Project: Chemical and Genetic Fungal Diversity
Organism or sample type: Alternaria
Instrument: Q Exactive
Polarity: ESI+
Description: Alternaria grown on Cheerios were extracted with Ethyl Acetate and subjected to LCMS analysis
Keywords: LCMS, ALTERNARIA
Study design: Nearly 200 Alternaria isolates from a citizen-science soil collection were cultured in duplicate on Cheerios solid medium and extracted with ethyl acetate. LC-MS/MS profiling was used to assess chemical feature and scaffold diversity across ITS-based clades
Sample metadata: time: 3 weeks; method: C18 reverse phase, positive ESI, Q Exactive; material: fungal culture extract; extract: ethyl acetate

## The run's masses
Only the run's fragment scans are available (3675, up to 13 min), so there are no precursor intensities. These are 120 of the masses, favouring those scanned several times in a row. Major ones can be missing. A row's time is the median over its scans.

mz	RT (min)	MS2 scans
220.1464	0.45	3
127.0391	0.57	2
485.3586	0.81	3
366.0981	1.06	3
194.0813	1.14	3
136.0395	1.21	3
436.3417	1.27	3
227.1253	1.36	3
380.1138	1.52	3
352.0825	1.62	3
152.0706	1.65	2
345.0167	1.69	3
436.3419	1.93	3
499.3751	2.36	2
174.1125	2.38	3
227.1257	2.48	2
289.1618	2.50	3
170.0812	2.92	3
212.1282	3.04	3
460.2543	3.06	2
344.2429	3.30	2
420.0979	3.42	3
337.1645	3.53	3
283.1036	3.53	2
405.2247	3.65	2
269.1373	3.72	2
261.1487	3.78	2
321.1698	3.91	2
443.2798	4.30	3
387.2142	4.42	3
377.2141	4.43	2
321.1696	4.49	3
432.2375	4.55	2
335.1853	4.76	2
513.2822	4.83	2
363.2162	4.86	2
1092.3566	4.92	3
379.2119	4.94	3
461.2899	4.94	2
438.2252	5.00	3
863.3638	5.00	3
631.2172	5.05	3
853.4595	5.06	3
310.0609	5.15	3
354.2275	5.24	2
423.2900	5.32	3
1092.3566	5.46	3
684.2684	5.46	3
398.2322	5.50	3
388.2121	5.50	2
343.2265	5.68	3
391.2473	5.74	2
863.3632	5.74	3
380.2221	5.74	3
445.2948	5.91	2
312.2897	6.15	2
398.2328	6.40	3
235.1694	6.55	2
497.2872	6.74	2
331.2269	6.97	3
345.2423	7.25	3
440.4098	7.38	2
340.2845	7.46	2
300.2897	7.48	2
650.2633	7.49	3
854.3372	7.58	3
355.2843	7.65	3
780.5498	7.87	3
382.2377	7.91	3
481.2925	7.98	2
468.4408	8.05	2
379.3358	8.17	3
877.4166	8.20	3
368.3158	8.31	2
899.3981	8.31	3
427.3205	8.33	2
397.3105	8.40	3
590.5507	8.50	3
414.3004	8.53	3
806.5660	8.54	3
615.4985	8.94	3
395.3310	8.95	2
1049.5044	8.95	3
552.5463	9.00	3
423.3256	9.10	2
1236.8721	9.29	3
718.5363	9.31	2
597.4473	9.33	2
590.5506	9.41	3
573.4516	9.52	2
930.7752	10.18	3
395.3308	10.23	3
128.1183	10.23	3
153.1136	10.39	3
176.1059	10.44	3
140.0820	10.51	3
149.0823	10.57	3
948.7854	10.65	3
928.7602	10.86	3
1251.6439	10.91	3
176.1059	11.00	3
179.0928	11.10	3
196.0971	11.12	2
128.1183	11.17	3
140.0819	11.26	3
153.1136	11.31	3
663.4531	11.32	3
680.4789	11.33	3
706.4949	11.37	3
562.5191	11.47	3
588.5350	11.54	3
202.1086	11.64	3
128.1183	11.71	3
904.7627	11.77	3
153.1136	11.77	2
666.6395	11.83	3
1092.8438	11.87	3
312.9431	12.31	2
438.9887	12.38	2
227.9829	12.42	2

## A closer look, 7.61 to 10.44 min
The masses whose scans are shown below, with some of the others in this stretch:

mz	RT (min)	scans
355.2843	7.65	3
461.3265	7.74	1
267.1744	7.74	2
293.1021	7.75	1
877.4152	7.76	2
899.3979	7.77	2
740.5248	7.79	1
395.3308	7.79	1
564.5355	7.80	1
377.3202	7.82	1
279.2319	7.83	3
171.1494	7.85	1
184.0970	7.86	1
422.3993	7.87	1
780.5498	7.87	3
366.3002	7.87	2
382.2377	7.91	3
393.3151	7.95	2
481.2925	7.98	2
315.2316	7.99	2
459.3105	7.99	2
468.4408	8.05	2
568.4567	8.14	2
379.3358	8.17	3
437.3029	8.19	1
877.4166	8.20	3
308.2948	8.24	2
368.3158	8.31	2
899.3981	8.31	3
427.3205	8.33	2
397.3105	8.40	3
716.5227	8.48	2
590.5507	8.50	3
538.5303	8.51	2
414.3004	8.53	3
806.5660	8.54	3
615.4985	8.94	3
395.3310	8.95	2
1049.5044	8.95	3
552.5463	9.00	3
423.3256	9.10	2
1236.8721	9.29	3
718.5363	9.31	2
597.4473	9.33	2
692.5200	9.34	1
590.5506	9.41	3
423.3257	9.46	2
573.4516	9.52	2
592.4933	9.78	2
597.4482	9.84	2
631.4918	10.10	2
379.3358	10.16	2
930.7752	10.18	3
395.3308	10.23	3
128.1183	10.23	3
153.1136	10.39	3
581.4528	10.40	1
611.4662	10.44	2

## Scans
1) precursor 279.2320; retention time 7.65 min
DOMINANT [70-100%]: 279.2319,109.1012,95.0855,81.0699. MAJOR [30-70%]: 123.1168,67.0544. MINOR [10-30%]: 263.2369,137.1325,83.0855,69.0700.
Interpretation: Composition C18H31O2+; not identified further. Confidence 1.00. Likely class: Fatty Acyls.
Fragment ions: 279.2319 precursor; 137.1325 C10H17+; 123.1168 C9H15+; 109.1012 C8H13+; 95.0855 C7H11+; 83.0855 C6H11+; 81.0699 C6H9+; 69.0700 C5H9+; 67.0544 C5H7+

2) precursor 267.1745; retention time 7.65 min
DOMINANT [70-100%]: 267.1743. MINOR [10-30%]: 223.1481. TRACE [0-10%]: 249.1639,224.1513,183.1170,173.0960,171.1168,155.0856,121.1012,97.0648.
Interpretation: Composition C19H23O+; not identified further. Confidence 0.99.
Fragment ions: 267.1743 precursor; 249.1639 C19H21+ (loss of H2O); 223.1481 C17H19+ (loss of C2H4O); 183.1170 C14H15+ (loss of C5H8O); 173.0960 C12H13O+ (loss of C7H10); 171.1168 C13H15+ (loss of C6H8O); 155.0856 C12H11+; 97.0648 C6H9O+

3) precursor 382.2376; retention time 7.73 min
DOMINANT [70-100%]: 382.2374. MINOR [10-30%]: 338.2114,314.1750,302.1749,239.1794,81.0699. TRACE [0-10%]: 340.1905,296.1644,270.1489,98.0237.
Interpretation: Composition C24H32NO3+; not identified further. Confidence 1.00.
Fragment ions: 382.2374 precursor; 340.1905 C21H26NO3+ (loss of C3H6); 338.2114 C22H28NO2+ (loss of C2H4O); 314.1750 C19H24NO3+ (loss of C5H8); 302.1749 C18H24NO3+ (loss of C6H8); 296.1644 C19H22NO2+ (loss of C5H10O); 270.1489 C17H20NO2+; 239.1794 C18H23+; 98.0237 C4H4NO2+; 81.0699 C6H9+

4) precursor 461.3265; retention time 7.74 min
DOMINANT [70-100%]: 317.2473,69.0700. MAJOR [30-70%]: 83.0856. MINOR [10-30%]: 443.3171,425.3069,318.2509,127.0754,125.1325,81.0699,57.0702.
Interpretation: Composition C28H45O5+; not identified further. Confidence 0.99.
Fragment ions: 443.3171 C28H43O4+ (loss of H2O); 317.2473 C21H33O2+; 127.0754 C7H11O2+; 125.1325 C9H17+; 83.0856 C6H11+; 81.0699 C6H9+; 69.0700 C5H9+; 57.0702 C4H9+

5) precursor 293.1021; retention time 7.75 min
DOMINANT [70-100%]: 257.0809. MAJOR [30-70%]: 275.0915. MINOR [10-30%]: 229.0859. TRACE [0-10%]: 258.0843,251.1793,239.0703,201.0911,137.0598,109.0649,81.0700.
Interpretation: Formula C15H16O6, ion [M+H]+. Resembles Altenuene (COc1cc(O)c2c(c1)C1=CC(O)C(O)CC1(C)OC2=O) but not peak for peak; possibly an isomer. (Organoheterocyclic compounds / Benzopyrans).
Fragment ions: 275.0915 C15H15O5+ (loss of H2O); 257.0809 C15H13O4+ (loss of 2 H2O); 239.0703 C15H11O3+ (loss of 3 H2O); 229.0859 C14H13O3+ (loss of CH2O2 + H2O); 201.0911 C13H13O2+ (loss of C2H4O4)

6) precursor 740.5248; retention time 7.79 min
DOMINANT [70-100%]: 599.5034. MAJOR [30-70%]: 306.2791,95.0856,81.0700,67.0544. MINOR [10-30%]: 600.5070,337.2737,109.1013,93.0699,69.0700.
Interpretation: [M+H]+ of PE 36:4, C41H74NO8P (rule-based lipid annotation).
Fragment ions: 599.5034 C39H67O4+; 337.2737 C21H37O3+; 306.2791 C20H36NO+; 109.1013 C8H13+; 95.0856 C7H11+; 93.0699 C7H9+; 81.0700 C6H9+; 69.0700 C5H9+; 67.0544 C5H7+

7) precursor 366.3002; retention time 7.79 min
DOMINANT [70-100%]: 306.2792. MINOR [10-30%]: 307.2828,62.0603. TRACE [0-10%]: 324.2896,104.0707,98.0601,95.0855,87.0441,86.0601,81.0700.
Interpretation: Likely formula C22H39NO3 ([M+H]+, ion C22H40NO3+). Confidence 0.84. Likely class: Fatty Acyls.
Chance of each structure for C22H39NO3 [M+H]+: CCCCCC=CCC=CCCCCCCCC(=O)NCCOC(C)=O (in silico), p=0.22; something else, p=0.78
Fragment ions: 324.2896 C20H38NO2+ (loss of C2H2O); 306.2792 C20H36NO+ (loss of C2H4O2); 104.0707 C4H10NO2+; 87.0441 C4H7O2+; 62.0603 C2H8NO+

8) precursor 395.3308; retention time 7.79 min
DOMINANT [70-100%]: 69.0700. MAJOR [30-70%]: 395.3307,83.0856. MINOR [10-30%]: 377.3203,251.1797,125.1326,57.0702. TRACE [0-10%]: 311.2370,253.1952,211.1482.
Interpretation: Composition C28H43O+; not identified further. Confidence 1.00. Likely class: Steroids and steroid derivatives.
Fragment ions: 395.3307 precursor; 377.3203 C28H41+ (loss of H2O); 311.2370 C22H31O+ (loss of C6H12); 253.1952 C19H25+; 251.1797 C19H23+; 211.1482 C16H19+; 125.1326 C9H17+; 83.0856 C6H11+; 69.0700 C5H9+; 57.0702 C4H9+

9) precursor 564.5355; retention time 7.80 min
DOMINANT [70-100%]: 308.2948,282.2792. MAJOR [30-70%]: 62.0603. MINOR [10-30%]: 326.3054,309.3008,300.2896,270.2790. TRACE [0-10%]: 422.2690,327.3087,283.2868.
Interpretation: Likely formula C36H69NO3 ([M+H]+, ion C36H70NO3+). Confidence 0.91. Likely class: Fatty Acyls.
Chance of each structure for C36H69NO3 [M+H]+: N-hexadecanoyl-N-(2-hydroxyethyl)octadec-9-enamide, CCCCCCCCC=CCCCCCCCC(=O)N(CCO)C(=O)CCCCCCCCCCCCCCC, p=0.19; CCCCCCCCC=CCCCCCCCC(=O)NCCOC(=O)CCCCCCCCCCCCCCC (in silico), p=0.10; CCCCCCCCC=CCCCCCCCC(=O)OCCNC(=O)CCCCCCCCCCCCCCC (in silico), p=0.07; something else, p=0.64
Fragment ions: 326.3054 C20H40NO2+; 308.2948 C20H38NO+; 300.2896 C18H38NO2+; 282.2792 C18H36NO+; 270.2790 C17H36NO+; 62.0603 C2H8NO+

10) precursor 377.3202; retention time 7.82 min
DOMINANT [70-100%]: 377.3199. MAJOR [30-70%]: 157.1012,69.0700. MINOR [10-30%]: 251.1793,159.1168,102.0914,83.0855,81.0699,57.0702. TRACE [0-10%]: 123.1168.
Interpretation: Composition C28H41+; not identified further. Confidence 0.99.
Chance of each structure for C28H44O2 [M+H-2H2O]+: CC1=C(C=CC2=CCCC3(C)C2CCC3C(C)C=CC(C)C(C)C)CC(O)CC1O, p=0.06; CC(C)C(C)C=CC(C)C1CCC2C3=C(CCC21C)C1(C)CCC(O)CC1(O)C=C3 (in silico), p=0.05; something else, p=0.89
Fragment ions: 377.3199 precursor; 251.1793 C19H23+; 159.1168 C12H15+; 157.1012 C12H13+; 123.1168 C9H15+; 83.0855 C6H11+; 81.0699 C6H9+; 69.0700 C5H9+; 57.0702 C4H9+

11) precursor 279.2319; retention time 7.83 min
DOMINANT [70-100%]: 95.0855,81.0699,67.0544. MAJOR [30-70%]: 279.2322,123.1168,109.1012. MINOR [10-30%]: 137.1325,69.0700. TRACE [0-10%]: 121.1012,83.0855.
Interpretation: Composition C18H31O2+; not identified further. Confidence 1.00. Likely class: Fatty Acyls.
Fragment ions: 279.2322 precursor; 137.1325 C10H17+; 123.1168 C9H15+; 109.1012 C8H13+; 95.0855 C7H11+; 83.0855 C6H11+; 81.0699 C6H9+; 69.0700 C5H9+; 67.0544 C5H7+

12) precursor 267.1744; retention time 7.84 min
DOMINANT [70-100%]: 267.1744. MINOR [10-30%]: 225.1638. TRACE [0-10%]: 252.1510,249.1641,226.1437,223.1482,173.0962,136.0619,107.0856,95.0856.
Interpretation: Composition C19H23O+; not identified further. Confidence 0.98.
Fragment ions: 267.1744 precursor; 252.1510 C18H20O+•; 249.1641 C19H21+ (loss of H2O); 225.1638 C17H21+ (loss of C2H2O); 223.1482 C17H19+ (loss of C2H4O); 173.0962 C12H13O+ (loss of C7H10); 107.0856 C8H11+; 95.0856 C7H11+

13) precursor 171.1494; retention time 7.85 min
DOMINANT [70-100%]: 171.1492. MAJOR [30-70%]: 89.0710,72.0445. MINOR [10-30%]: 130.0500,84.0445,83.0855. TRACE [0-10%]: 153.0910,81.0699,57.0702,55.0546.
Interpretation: Likely formula C9H18N2O ([M+H]+, ion C9H19N2O+). Confidence 0.94.
Chance of each structure for C9H18N2O [M+H]+: 3-Cyclohexyl-1,1-dimethylurea, CN(C)C(=O)NC1CCCCC1, p=0.14; something else, p=0.86
Fragment ions: 171.1492 precursor; 89.0710 C3H9N2O+ (loss of C6H10); 84.0445 C4H6NO+ (loss of C5H13N); 83.0855 C6H11+ (loss of C3H8N2O); 81.0699 C6H9+ (loss of C3H10N2O); 72.0445 C3H6NO+ (loss of C6H13N); 57.0702 C4H9+; 55.0546 C4H7+

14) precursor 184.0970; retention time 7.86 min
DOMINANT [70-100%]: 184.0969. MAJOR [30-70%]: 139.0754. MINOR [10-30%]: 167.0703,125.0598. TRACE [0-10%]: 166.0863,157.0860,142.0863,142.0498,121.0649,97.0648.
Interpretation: Likely formula C9H13NO3 ([M+H]+, ion C9H14NO3+). Confidence 0.93.
Chance of each structure for C9H13NO3 [M+H]+: 3-Aipta, CC(=O)C1=C(O)C(C(C)C)NC1=O, p=0.15; something else, p=0.85
Fragment ions: 184.0969 precursor; 167.0703 C9H11O3+ (loss of NH3); 166.0863 C9H12NO2+ (loss of H2O); 157.0860 C8H13O3+ (loss of HCN); 142.0863 C7H12NO2+ (loss of C2H2O); 142.0498 C6H8NO3+ (loss of C3H6); 139.0754 C8H11O2+ (loss of CH3NO); 125.0598 C7H9O2+ (loss of C2H5NO); 121.0649 C8H9O+ (loss of CH5NO2); 97.0648 C6H9O+ (loss of C3H5NO2)

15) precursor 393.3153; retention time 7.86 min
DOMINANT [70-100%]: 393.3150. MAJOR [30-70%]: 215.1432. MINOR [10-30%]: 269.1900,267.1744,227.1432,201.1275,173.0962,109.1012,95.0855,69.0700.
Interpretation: Ion formula probably C28H41O+. Confidence 0.86.
Fragment ions: 393.3150 precursor; 269.1900 C19H25O+; 267.1744 C19H23O+; 227.1432 C16H19O+; 215.1432 C15H19O+; 201.1275 C14H17O+; 173.0962 C12H13O+; 109.1012 C8H13+; 95.0855 C7H11+; 69.0700 C5H9+

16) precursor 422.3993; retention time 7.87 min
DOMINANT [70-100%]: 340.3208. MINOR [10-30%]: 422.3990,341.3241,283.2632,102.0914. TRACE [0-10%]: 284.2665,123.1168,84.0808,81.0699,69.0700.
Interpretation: Composition C27H52NO2+; not identified further. Confidence 0.96.
Fragment ions: 422.3990 precursor; 340.3208 C21H42NO2+ (loss of C6H10); 283.2632 C18H35O2+; 102.0914 C5H12NO+; 84.0808 C5H10N+

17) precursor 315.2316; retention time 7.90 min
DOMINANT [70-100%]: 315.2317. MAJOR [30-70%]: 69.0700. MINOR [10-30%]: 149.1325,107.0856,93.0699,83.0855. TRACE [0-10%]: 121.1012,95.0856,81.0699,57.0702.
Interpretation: Composition C21H31O2+; not identified further. Confidence 1.00.
Fragment ions: 315.2317 precursor; 149.1325 C11H17+; 107.0856 C8H11+; 95.0856 C7H11+; 93.0699 C7H9+; 83.0855 C6H11+; 81.0699 C6H9+; 69.0700 C5H9+; 57.0702 C4H9+

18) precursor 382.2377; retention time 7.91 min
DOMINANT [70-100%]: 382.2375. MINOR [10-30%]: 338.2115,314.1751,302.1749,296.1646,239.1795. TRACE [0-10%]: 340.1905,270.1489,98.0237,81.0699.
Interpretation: Composition C24H32NO3+; not identified further. Confidence 1.00.
Fragment ions: 382.2375 precursor; 340.1905 C21H26NO3+ (loss of C3H6); 338.2115 C22H28NO2+ (loss of C2H4O); 314.1751 C19H24NO3+ (loss of C5H8); 302.1749 C18H24NO3+ (loss of C6H8); 296.1646 C19H22NO2+ (loss of C5H10O); 270.1489 C17H20NO2+; 239.1795 C18H23+; 98.0237 C4H4NO2+; 81.0699 C6H9+

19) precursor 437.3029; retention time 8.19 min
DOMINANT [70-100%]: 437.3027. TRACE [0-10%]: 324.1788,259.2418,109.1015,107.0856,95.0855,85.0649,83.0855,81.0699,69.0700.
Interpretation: Ion formula probably C27H42NaO3+. Confidence 0.68.
Fragment ions: 437.3027 precursor; 259.2418 C19H31+; 109.1015 C8H13+; 107.0856 C8H11+; 95.0855 C7H11+; 85.0649 C5H9O+; 83.0855 C6H11+; 81.0699 C6H9+; 69.0700 C5H9+

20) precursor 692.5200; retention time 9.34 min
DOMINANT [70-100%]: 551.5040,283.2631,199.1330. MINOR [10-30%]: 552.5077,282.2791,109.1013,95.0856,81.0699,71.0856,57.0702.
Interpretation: phosphatidylethanolamine; PE 32:0; C37H74NO8P; [M+H]+.
Fragment ions: 551.5040 C35H67O4+; 283.2631 C18H35O2+; 282.2791 C18H36NO+; 199.1330 C11H19O3+; 109.1013 C8H13+; 95.0856 C7H11+; 81.0699 C6H9+; 71.0856 C5H11+; 57.0702 C4H9+

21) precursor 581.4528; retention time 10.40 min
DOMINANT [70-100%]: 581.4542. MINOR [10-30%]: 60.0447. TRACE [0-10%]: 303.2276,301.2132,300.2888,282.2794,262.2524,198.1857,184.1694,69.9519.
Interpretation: Likely formula C36H62O4 ([M+Na]+, ion C36H62NaO4+).

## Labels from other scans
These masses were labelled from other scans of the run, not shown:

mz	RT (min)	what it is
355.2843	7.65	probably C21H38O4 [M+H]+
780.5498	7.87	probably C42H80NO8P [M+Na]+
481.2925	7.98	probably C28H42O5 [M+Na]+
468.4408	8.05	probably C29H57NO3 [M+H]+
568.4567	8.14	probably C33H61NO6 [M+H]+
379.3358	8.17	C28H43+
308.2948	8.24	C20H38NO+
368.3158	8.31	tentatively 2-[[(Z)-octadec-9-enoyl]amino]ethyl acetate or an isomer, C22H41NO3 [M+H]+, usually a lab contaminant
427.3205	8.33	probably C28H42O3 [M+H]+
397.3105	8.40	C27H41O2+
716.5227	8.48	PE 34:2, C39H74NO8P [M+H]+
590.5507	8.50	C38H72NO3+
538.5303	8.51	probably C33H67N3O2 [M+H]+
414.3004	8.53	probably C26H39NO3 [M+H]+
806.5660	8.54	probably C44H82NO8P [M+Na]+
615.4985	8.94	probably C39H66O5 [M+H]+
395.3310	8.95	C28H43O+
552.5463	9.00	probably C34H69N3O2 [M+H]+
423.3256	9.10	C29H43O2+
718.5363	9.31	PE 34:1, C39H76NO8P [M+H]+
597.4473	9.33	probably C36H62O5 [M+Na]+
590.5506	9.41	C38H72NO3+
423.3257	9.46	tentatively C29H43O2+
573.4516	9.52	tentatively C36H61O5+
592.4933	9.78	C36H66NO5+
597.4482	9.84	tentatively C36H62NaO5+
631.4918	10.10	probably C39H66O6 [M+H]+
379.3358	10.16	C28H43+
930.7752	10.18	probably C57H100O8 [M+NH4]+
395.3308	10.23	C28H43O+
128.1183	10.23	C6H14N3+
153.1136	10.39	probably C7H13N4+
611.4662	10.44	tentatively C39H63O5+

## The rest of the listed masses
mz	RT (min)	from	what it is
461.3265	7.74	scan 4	C28H45O5+
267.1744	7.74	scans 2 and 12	C19H23O+
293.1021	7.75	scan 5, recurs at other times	tentatively Altenuene or an isomer, C15H16O6 [M+H]+ (perhaps background, or a peak's tail)
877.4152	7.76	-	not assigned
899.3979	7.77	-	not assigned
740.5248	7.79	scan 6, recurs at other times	PE 36:4, C41H74NO8P [M+H]+ (perhaps background, or a peak's tail)
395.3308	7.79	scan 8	C28H43O+
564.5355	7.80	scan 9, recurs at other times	probably C36H69NO3 [M+H]+ (perhaps background, or a peak's tail)
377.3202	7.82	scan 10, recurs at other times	C28H41+ (perhaps background, or a peak's tail)
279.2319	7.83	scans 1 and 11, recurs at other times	C18H31O2+ (perhaps background, or a peak's tail)
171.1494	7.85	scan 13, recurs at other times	probably C9H18N2O [M+H]+ (perhaps background, or a peak's tail)
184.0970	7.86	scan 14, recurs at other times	probably C9H13NO3 [M+H]+ (perhaps background, or a peak's tail)
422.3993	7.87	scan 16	C27H52NO2+
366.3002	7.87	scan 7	probably C22H39NO3 [M+H]+
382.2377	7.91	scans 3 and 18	C24H32NO3+
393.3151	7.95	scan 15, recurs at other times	tentatively C28H41O+ (perhaps background, or a peak's tail)
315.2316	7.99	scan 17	C21H31O2+
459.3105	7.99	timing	probably [M+H]+ of the molecule that gives 481.2925 (C28H42O5)
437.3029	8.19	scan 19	tentatively C27H42NaO3+
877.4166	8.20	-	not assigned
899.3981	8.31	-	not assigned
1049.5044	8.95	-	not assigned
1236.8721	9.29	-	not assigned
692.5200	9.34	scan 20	PE 32:0, C37H74NO8P [M+H]+
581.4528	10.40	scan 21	probably C36H62O4 [M+Na]+

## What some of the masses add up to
- At 7.98 min, 2 masses probably come from one molecule, C28H42O5: 481.2925 [M+Na]+ and 459.3105 [M+H]+.